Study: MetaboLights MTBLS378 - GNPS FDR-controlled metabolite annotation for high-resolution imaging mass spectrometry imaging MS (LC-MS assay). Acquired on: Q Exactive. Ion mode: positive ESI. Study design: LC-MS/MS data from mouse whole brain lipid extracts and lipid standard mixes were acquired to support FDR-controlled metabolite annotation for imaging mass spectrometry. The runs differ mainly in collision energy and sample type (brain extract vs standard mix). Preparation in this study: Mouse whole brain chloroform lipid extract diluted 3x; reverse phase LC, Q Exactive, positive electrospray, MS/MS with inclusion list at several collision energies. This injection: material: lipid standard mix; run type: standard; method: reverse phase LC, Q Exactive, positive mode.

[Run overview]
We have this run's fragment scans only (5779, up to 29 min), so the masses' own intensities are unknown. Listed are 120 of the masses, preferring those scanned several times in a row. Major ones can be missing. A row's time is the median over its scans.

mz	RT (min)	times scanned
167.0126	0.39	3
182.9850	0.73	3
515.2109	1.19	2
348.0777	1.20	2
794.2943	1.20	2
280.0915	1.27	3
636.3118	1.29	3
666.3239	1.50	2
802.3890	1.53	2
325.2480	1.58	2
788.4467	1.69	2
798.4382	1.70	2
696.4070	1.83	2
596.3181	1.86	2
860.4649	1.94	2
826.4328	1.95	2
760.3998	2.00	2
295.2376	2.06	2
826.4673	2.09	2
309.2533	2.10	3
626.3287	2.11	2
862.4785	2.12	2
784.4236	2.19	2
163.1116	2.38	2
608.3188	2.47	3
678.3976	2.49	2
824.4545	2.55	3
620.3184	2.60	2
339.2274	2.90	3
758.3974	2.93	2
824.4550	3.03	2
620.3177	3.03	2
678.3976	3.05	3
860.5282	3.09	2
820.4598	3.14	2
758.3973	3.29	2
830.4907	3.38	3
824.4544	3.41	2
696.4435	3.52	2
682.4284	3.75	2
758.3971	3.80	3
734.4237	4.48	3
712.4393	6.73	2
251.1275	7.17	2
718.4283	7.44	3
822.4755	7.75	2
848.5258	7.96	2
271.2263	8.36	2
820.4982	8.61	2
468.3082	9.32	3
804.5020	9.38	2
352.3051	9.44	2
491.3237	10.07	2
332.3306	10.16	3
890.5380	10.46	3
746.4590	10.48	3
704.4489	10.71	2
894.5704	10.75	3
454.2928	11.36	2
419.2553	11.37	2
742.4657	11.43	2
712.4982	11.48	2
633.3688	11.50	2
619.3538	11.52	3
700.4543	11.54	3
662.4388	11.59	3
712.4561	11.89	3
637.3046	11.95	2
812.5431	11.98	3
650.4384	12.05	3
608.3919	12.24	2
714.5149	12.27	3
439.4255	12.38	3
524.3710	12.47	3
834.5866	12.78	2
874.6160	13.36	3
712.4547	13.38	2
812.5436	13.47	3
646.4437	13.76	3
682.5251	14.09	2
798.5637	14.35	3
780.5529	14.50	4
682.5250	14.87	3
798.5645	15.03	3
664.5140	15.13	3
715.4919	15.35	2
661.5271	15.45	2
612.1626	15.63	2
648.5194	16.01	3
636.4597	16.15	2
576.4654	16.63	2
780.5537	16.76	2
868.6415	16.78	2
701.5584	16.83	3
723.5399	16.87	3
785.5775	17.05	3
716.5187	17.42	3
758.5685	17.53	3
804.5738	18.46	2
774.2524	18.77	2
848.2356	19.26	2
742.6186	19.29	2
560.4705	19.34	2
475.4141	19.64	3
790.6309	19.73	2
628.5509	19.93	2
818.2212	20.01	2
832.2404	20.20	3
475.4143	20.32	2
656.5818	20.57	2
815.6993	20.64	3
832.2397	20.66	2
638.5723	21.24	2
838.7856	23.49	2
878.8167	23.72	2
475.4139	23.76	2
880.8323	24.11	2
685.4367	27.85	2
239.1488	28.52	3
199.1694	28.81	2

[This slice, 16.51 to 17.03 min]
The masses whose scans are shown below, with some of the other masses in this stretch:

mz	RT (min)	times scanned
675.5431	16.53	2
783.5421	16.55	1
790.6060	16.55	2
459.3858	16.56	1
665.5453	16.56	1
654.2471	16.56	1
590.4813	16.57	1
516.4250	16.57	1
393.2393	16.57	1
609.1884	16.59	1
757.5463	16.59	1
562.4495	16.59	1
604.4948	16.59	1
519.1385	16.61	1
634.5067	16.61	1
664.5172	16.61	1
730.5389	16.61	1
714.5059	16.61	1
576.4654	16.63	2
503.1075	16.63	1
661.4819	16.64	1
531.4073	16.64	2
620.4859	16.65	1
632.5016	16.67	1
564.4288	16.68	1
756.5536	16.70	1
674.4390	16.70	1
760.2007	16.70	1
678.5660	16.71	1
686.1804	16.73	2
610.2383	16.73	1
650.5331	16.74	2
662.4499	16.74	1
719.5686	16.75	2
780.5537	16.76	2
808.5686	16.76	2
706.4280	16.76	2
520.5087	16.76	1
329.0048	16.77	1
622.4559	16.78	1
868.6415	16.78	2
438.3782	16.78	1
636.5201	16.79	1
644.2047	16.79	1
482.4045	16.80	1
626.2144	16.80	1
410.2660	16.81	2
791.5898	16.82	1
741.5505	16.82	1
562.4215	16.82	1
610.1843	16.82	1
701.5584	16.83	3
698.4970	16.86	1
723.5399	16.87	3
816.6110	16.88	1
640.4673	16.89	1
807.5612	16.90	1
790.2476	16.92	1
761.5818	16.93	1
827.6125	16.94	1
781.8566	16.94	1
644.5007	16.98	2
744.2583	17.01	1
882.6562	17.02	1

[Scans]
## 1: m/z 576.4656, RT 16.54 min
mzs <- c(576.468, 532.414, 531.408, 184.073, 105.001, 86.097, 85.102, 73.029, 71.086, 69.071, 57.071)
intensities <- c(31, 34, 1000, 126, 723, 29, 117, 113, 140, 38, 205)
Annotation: Ion C32H66NO5S+, likely [M+NH4]+ of C32H62O5S; structure open. Estimated probability 0.85.
Fragment ions:
- 57.071 C4H9+
- 71.086 C5H11+
- 73.029 C3H5O2+
- 85.102 C6H13+
- 105.001 C3H5O2S+
- 576.468 C32H66NO5S+ (precursor)
Chance of each structure for C32H62O5S [M+NH4]+:
- 0.14 CCCCCCCCCCCCCOC(=O)CC[S+]([O-])CCC(=O)OCCCCCCCCCCCCC (in silico)
- 0.03 CCCCCCCCCCCCCCOC(=O)CC[S+]([O-])CCC(=O)OCCCCCCCCCCCC (in silico)
- 0.03 CCCCCCCCCCCCOC(=O)CCSCCC(=O)OCCCCCCCCCCCCCCO (in silico)
- 0.80 other

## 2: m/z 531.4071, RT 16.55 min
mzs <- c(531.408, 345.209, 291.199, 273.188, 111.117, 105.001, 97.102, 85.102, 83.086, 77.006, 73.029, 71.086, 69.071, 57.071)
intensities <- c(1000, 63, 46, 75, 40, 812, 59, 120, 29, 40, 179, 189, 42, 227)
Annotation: C30H58O5S, [M+H]+: C(CCCCC(O)CCCCC)COC(=O)CCSCCC(=O)OCCCCCCCCCCCC or an isomer (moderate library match). The spectrum does not place double bonds or branches.
Fragment ions:
- 71.086 C5H11+
- 73.029 C3H5O2+
- 77.006 C2H5OS+
- 83.086 C6H11+
- 85.102 C6H13+
- 97.102 C7H13+
- 105.001 C3H5O2S+
- 111.117 C8H15+
- 273.188 C15H29O2S+
- 531.408 C30H59O5S+ (precursor)

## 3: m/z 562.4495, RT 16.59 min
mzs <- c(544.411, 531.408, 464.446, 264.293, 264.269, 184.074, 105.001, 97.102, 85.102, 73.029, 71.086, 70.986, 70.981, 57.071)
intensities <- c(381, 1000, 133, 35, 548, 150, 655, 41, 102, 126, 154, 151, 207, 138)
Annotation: Low-mass fragments fit 85.102 C6H13+, 73.029 C3H5O2+, 71.086 C5H11+.

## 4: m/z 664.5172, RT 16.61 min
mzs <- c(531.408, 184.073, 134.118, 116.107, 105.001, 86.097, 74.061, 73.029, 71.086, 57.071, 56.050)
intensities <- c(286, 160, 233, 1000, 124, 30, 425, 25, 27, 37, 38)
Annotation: Low-mass fragments fit 134.118 C6H16NO2+, 116.107 C6H14NO+, 74.061 C3H8NO+.

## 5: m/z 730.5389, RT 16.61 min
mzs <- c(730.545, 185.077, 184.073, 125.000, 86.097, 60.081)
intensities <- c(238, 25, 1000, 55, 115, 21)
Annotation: phosphatidylcholine; PC 32:2; C40H76NO8P; [M+H]+. Sum composition; the individual chains are not resolved.
Fragment ions:
- 86.097 C5H12N+
- 730.545 C40H77NO8P+ (precursor)

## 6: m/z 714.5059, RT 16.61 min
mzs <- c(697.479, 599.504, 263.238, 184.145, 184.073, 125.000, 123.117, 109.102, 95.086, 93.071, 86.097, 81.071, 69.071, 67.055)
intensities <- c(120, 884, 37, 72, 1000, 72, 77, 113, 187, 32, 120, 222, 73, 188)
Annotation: The ion is best explained as C39H73NO8P+.
Fragment ions:
- 67.055 C5H7+
- 69.071 C5H9+
- 81.071 C6H9+
- 86.097 C5H12N+
- 95.086 C7H11+
- 109.102 C8H13+
- 123.117 C9H15+

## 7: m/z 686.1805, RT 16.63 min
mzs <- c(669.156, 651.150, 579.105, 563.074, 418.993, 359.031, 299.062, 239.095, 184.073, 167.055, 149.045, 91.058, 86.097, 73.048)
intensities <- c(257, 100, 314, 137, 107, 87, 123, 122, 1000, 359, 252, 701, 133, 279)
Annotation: Reads as siloxane background ion. This scan alone may not settle the call. Estimated probability 0.93.

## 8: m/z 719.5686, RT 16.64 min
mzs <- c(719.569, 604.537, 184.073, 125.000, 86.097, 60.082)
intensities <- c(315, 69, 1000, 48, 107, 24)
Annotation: Ion C39H80N2O7P+, likely [M+H]+ of C39H79N2O7P; structure open. Estimated probability 0.86.
Fragment ions:
- 86.097 C5H12N+
- 719.569 C39H80N2O7P+ (precursor)

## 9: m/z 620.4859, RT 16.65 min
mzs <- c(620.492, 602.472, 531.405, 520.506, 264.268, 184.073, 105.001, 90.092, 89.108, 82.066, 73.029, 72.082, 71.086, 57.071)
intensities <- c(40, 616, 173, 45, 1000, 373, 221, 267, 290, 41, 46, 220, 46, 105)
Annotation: Low-mass fragments fit 90.092 C4H12NO+, 89.108 C4H13N2+, 72.082 C4H10N+, 57.071 C4H9+.

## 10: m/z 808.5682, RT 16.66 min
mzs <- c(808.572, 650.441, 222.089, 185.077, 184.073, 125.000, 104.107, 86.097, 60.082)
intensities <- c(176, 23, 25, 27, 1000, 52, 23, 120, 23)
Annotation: Ion C42H83NO11P+, likely [M+H]+ of C42H82NO11P; structure open. Estimated probability 0.88. Likely class: Glycerophospholipids.
Fragment ions:
- 86.097 C5H12N+
- 808.572 C42H83NO11P+ (precursor)

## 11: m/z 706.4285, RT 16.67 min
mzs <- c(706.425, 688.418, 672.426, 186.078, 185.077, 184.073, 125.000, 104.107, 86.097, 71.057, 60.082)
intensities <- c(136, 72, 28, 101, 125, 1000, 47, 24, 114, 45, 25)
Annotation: Ion formula probably C35H65NO11P+.
Fragment ions:
- 86.097 C5H12N+
- 706.425 C35H65NO11P+ (precursor)

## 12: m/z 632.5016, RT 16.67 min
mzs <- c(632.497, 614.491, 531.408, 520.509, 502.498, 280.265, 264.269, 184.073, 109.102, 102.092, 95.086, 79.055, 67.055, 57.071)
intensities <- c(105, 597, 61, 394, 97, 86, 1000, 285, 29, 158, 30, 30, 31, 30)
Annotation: Ion C35H71NO6P+, likely [M+H]+ of C35H70NO6P; structure open. Estimated probability 0.95.
Fragment ions:
- 102.092 C5H12NO+
- 264.269 C18H34N+
- 280.265 C18H34NO+
- 520.509 C34H66NO2+
- 632.497 C35H71NO6P+ (precursor)
Chance of each structure for C35H70NO6P [M+H]+:
- 0.44 CCCCCCCCCCCCCC=CC(O)C(COP(=O)(O)OC)NC(=O)CCCCCCCCCCCCCCC
- 0.06 CCCCCCCCCCCCCC=CC(OC)C(COP(=O)(O)O)NC(=O)CCCCCCCCCCCCCCC
- 0.50 other

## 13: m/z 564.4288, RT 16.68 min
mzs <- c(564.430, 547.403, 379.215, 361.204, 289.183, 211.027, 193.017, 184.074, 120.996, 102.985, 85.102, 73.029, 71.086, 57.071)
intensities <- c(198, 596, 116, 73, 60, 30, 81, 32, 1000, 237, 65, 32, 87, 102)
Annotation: Ion C30H62NO6S+, likely [M+NH4]+ of C30H58O6S; structure open. Estimated probability 0.97. Likely class: Carboxylic acids and derivatives.
Fragment ions:
- 57.071 C4H9+
- 71.086 C5H11+
- 85.102 C6H13+
- 102.985 C3H3O2S+
- 120.996 C3H5O3S+
- 379.215 C18H35O6S+
- 564.430 C30H62NO6S+ (precursor)
Chance of each structure for C30H58O6S [M+NH4]+:
- 0.50 Propanoic acid, 3,3'-sulfonylbis-, didodecyl ester, CCCCCCCCCCCCOC(=O)CCS(=O)(=O)CCC(=O)OCCCCCCCCCCCC
- 0.04 CC(C)CCCCCCCCCOC(=O)CCS(=O)(=O)CCC(=O)OCCCCCCCCCC(C)C (in silico)
- 0.46 other

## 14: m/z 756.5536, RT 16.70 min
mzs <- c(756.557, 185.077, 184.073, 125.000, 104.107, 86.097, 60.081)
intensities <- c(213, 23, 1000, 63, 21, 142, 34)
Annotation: phosphatidylcholine; PC 34:3; C42H78NO8P; [M+H]+. Only the total of carbons and double bonds is known.
Fragment ions:
- 86.097 C5H12N+
- 756.557 C42H79NO8P+ (precursor)

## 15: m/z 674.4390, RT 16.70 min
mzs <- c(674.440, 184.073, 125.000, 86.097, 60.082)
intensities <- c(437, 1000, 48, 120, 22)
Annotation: Ion formula probably C35H65NO9P+. Estimated probability 0.90. Likely class: Glycerophospholipids.
Fragment ions:
- 86.097 C5H12N+
- 674.440 C35H65NO9P+ (precursor)

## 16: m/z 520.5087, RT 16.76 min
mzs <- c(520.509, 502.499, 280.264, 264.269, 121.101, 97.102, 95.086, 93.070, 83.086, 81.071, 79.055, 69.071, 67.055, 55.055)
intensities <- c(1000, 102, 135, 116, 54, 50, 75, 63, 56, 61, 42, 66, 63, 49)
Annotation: Cer 18:1;O2/16:0, C34H67NO3, [M+H-H2O]+; ceramide by its class-specific fragments. Double-bond positions are not determined.
Fragment ions:
- 55.055 C4H7+
- 67.055 C5H7+
- 69.071 C5H9+
- 79.055 C6H7+
- 81.071 C6H9+
- 83.086 C6H11+
- 93.070 C7H9+
- 95.086 C7H11+
- 97.102 C7H13+
- 121.101 C9H13+
- 264.269 C18H34N+
- 280.264 C18H34NO+
- 502.499 C34H64NO+
- 520.509 C34H66NO2+ (precursor)

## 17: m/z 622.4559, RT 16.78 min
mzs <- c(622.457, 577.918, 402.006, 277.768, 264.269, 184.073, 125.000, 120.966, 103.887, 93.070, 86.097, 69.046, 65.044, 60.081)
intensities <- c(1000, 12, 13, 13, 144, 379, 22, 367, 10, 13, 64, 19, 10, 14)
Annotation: The ion is C34H66NNaO5P+. This ion alone may not settle the call. Estimated probability 0.91.
Fragment ions:
- 86.097 C5H12N+
- 264.269 C18H34N+
- 622.457 C34H66NNaO5P+ (precursor)

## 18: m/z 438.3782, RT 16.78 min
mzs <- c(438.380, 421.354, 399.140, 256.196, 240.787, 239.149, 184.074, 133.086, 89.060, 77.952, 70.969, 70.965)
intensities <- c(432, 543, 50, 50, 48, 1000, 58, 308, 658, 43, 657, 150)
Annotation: Ion C23H52NO6+, likely [M+NH4]+ of C23H48O6; structure open. Estimated probability 0.83.
Fragment ions:
- 239.149 C10H23O6+
- 421.354 C23H49O6+
- 438.380 C23H52NO6+ (precursor)
Chance of each structure for C23H48O6 [M+NH4]+:
- 0.25 2-[2-[2-[2-(2-tridecoxyethoxy)ethoxy]ethoxy]ethoxy]ethanol, CCCCCCCCCCCCCOCCOCCOCCOCCOCCO
- 0.75 other

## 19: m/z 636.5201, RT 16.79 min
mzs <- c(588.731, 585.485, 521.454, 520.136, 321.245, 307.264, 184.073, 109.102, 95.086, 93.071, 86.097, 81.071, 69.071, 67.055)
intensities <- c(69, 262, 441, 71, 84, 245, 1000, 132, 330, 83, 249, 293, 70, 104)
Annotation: Low-mass fragments fit 109.102 C8H13+, 95.086 C7H11+, 93.071 C7H9+, 86.097 C5H12N+, 81.071 C6H9+, 69.071 C5H9+, 67.055 C5H7+.

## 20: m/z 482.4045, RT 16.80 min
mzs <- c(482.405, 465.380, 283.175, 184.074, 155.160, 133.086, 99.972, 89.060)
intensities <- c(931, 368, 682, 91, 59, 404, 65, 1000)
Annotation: Ion C25H56NO7+, likely [M+NH4]+ of C25H52O7; structure open. Estimated probability 0.89.
Fragment ions:
- 283.175 C12H27O7+
- 465.380 C25H53O7+
- 482.405 C25H56NO7+ (precursor)
Chance of each structure for C25H52O7 [M+NH4]+:
- 0.28 CCCCCCCCCCCCCOCCOCCOCCOCCOCCOCCO
- 0.06 CCCCCCCCCCCC(C)OCCOCCOCCOCCOCCOCCO (in silico)
- 0.66 other

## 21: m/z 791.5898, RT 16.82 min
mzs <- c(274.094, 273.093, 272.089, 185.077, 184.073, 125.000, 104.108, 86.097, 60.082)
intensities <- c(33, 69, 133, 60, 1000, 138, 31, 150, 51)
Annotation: Ion formula probably C42H84N2O9P+. Estimated probability 0.58.
Fragment ions:
- 60.082 C3H10N+
- 86.097 C5H12N+
- 273.093 C19H13O2+

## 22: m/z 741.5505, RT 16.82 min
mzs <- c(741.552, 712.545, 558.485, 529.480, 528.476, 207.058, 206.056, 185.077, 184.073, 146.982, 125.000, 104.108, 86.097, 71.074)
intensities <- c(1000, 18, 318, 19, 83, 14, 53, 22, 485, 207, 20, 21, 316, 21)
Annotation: Comes out with scan 8, and together they fit one molecule, C39H79N2O7P, as [M+H]+ there and [M+Na]+ here. That would make the ion C39H79N2NaO7P+.
Fragment ions:
- 86.097 C5H12N+
- 104.108 C5H14NO+
- 146.982 C2H5NaO4P+
- 206.056 C5H14NNaO4P+
- 528.476 C33H63NNaO2+
- 741.552 C39H79N2NaO7P+ (precursor)

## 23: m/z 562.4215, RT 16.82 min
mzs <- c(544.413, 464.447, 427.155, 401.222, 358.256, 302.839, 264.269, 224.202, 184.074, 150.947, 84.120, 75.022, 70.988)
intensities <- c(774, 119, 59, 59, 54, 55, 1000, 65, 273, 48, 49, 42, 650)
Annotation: A weak lead: CerP 30:1;O2, C30H60NO6P, [M+H]+. Estimated probability 0.52.
Fragment ions:
- 224.202 C14H26NO+
- 264.269 C18H34N+
- 464.447 C30H58NO2+
- 544.413 C30H59NO5P+

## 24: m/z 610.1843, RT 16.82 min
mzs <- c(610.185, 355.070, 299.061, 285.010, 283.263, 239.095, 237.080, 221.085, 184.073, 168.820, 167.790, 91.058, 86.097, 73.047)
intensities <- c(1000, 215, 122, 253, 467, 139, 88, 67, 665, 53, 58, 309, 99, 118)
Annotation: Reads as siloxane background ion. This scan alone may not settle the call. Estimated probability 0.93.

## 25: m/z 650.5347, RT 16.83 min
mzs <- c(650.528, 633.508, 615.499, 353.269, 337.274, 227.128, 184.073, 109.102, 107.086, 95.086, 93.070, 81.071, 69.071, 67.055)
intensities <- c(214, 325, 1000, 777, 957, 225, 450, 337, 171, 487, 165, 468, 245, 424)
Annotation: Ion C39H72NO6+; neutral C39H68O6, RDBE 6; structure open.
Fragment ions:
- 67.055 C5H7+
- 69.071 C5H9+
- 81.071 C6H9+
- 93.070 C7H9+
- 95.086 C7H11+
- 107.086 C8H11+
- 109.102 C8H13+
- 337.274 C21H37O3+
- 353.269 C21H37O4+
- 615.499 C39H67O5+

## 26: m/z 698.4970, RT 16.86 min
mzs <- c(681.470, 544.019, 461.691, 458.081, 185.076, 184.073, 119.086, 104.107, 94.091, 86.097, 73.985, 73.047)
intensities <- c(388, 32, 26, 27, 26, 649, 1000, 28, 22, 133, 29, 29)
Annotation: Formula candidates: C35H73NO10P+ 0.34; C40H69NNaO7+ 0.14. Low-mass fragments fit 119.086 C9H11+, 86.097 C5H12N+.

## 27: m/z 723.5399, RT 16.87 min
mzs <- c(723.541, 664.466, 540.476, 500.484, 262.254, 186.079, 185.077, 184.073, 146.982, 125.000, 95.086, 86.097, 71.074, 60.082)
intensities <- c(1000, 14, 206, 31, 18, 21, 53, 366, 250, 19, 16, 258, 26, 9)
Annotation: The ion is C39H77N2NaO6P+. Estimated probability 0.99.
Fragment ions:
- 86.097 C5H12N+
- 95.086 C7H11+
- 146.982 C2H5NaO4P+
- 262.254 C18H32N+
- 540.476 C34H63NNaO2+
- 723.541 C39H77N2NaO6P+ (precursor)

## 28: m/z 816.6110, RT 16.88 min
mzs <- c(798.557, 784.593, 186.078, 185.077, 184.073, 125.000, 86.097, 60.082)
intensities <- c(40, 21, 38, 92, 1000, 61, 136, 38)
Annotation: Ion formula probably C45H87NO9P+.
Fragment ions:
- 86.097 C5H12N+

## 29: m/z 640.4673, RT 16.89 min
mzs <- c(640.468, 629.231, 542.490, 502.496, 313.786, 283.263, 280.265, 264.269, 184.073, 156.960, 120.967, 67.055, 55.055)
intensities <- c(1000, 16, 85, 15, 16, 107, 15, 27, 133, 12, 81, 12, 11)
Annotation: Ion formula probably C34H68NNaO6P+.

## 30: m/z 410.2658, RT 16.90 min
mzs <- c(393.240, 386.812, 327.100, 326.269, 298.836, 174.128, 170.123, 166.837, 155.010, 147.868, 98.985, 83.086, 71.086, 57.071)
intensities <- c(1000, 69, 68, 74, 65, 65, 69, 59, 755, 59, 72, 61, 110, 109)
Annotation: Ion formula probably C19H41NO6P+. Estimated probability 0.62.
Fragment ions:
- 57.071 C4H9+
- 71.086 C5H11+
- 83.086 C6H11+
- 98.985 H4O4P+
- 155.010 C3H8O5P+
- 174.128 C12H16N+
- 326.269 C19H36NO3+
- 393.240 C19H38O6P+
Chance of each structure for C19H37O6P [M+NH4]+:
- 0.20 CPA(16:0/0:0), CCCCCCCCCCCCCCCC(=O)OCC1COP(=O)(O)O1
- 0.80 other

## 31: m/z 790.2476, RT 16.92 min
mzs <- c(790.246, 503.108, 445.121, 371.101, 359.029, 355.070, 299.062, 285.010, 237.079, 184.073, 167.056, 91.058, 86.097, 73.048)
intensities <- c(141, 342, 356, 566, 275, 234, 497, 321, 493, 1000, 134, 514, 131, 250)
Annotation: Reads as siloxane background ion. Estimated probability 0.95.

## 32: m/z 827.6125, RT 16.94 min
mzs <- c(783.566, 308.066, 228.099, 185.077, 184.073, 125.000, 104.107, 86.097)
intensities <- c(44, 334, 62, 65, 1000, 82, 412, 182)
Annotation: Low-mass fragments fit 104.107 C5H14NO+, 86.097 C5H12N+.

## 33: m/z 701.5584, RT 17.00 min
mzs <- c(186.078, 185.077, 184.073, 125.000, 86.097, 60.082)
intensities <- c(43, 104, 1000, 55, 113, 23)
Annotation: Fragments are those of a sphingomyelin. Mass fits SM 34:2;O2, C39H77N2O6P, as [M+H]+.
Fragment ions:
- 86.097 C5H12N+

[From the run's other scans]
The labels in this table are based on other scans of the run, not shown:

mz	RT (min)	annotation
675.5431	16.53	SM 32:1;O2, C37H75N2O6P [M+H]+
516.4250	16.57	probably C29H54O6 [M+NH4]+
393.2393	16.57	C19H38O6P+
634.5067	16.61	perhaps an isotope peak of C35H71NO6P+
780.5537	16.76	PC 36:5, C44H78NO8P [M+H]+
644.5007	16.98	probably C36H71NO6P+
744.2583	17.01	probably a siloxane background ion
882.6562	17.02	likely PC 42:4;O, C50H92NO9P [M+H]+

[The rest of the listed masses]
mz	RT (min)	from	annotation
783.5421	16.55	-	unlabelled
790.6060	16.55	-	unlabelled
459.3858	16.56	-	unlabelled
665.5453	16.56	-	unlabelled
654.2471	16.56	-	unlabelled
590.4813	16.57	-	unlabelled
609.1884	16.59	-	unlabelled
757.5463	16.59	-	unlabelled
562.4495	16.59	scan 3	unlabelled
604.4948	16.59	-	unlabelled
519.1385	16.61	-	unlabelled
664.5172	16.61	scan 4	unlabelled
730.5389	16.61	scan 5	PC 32:2, C40H76NO8P [M+H]+
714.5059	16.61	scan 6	C39H73NO8P+
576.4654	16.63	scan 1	probably C32H62O5S [M+NH4]+
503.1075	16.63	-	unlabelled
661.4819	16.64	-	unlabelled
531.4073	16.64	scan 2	tentatively CCCCCCCCCCCCOC(=O)CCSCCC(=O)OCCCCCCC(O)CCCCC or an isomer, C30H58O5S [M+H]+, usually a lab contaminant
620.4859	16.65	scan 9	unlabelled
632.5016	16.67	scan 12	probably C35H70NO6P [M+H]+
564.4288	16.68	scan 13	probably C30H58O6S [M+NH4]+
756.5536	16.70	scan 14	PC 34:3, C42H78NO8P [M+H]+
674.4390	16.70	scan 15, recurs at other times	tentatively C35H65NO9P+ (perhaps background, or a peak's tail)
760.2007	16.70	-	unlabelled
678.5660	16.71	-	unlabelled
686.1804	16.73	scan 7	probably a siloxane background ion
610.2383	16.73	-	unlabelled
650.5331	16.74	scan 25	C39H72NO6+
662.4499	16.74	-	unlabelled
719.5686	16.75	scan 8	probably C39H79N2O7P [M+H]+
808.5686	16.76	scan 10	probably C42H82NO11P [M+H]+
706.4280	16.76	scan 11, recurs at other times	tentatively C35H65NO11P+ (perhaps background, or a peak's tail)
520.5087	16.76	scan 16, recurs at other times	Cer 18:1;O2/16:0, C34H67NO3 [M+H-H2O]+ (perhaps background, or a peak's tail)
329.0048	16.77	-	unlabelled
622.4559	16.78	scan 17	probably C34H66NNaO5P+
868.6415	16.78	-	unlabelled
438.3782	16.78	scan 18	probably C23H48O6 [M+NH4]+
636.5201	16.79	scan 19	unlabelled
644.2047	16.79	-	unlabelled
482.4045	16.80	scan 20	probably C25H52O7 [M+NH4]+
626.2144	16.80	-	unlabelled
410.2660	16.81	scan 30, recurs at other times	tentatively C19H41NO6P+ (perhaps background, or a peak's tail)
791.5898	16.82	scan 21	tentatively C42H84N2O9P+
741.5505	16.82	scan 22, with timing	probably [M+Na]+ of the molecule that gives 719.5686 (C39H79N2O7P)
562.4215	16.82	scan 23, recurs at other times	tentatively CerP 30:1;O2, C30H60NO6P [M+H]+, often an added standard (perhaps background, or a peak's tail)
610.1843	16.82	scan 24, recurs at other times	probably a siloxane background ion (perhaps background, or a peak's tail)
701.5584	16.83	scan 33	SM 34:2;O2, C39H77N2O6P [M+H]+
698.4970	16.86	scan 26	unlabelled
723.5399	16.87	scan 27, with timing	probably [M+Na]+ of the molecule that gives 701.5584 (SM 34:2;O2)
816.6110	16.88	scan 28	tentatively C45H87NO9P+
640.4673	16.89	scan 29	tentatively C34H68NNaO6P+
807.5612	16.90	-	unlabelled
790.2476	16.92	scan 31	probably a siloxane background ion
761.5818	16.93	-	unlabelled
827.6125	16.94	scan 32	unlabelled
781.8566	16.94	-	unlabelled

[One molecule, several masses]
- At 16.75 min, 2 masses probably come from one molecule, C39H79N2O7P: 719.5686 [M+H]+ and 741.5505 [M+Na]+.
- At 16.83 min, 2 masses probably come from one molecule, SM 34:2;O2 (C39H77N2O6P): 701.5584 [M+H]+ and 723.5399 [M+Na]+.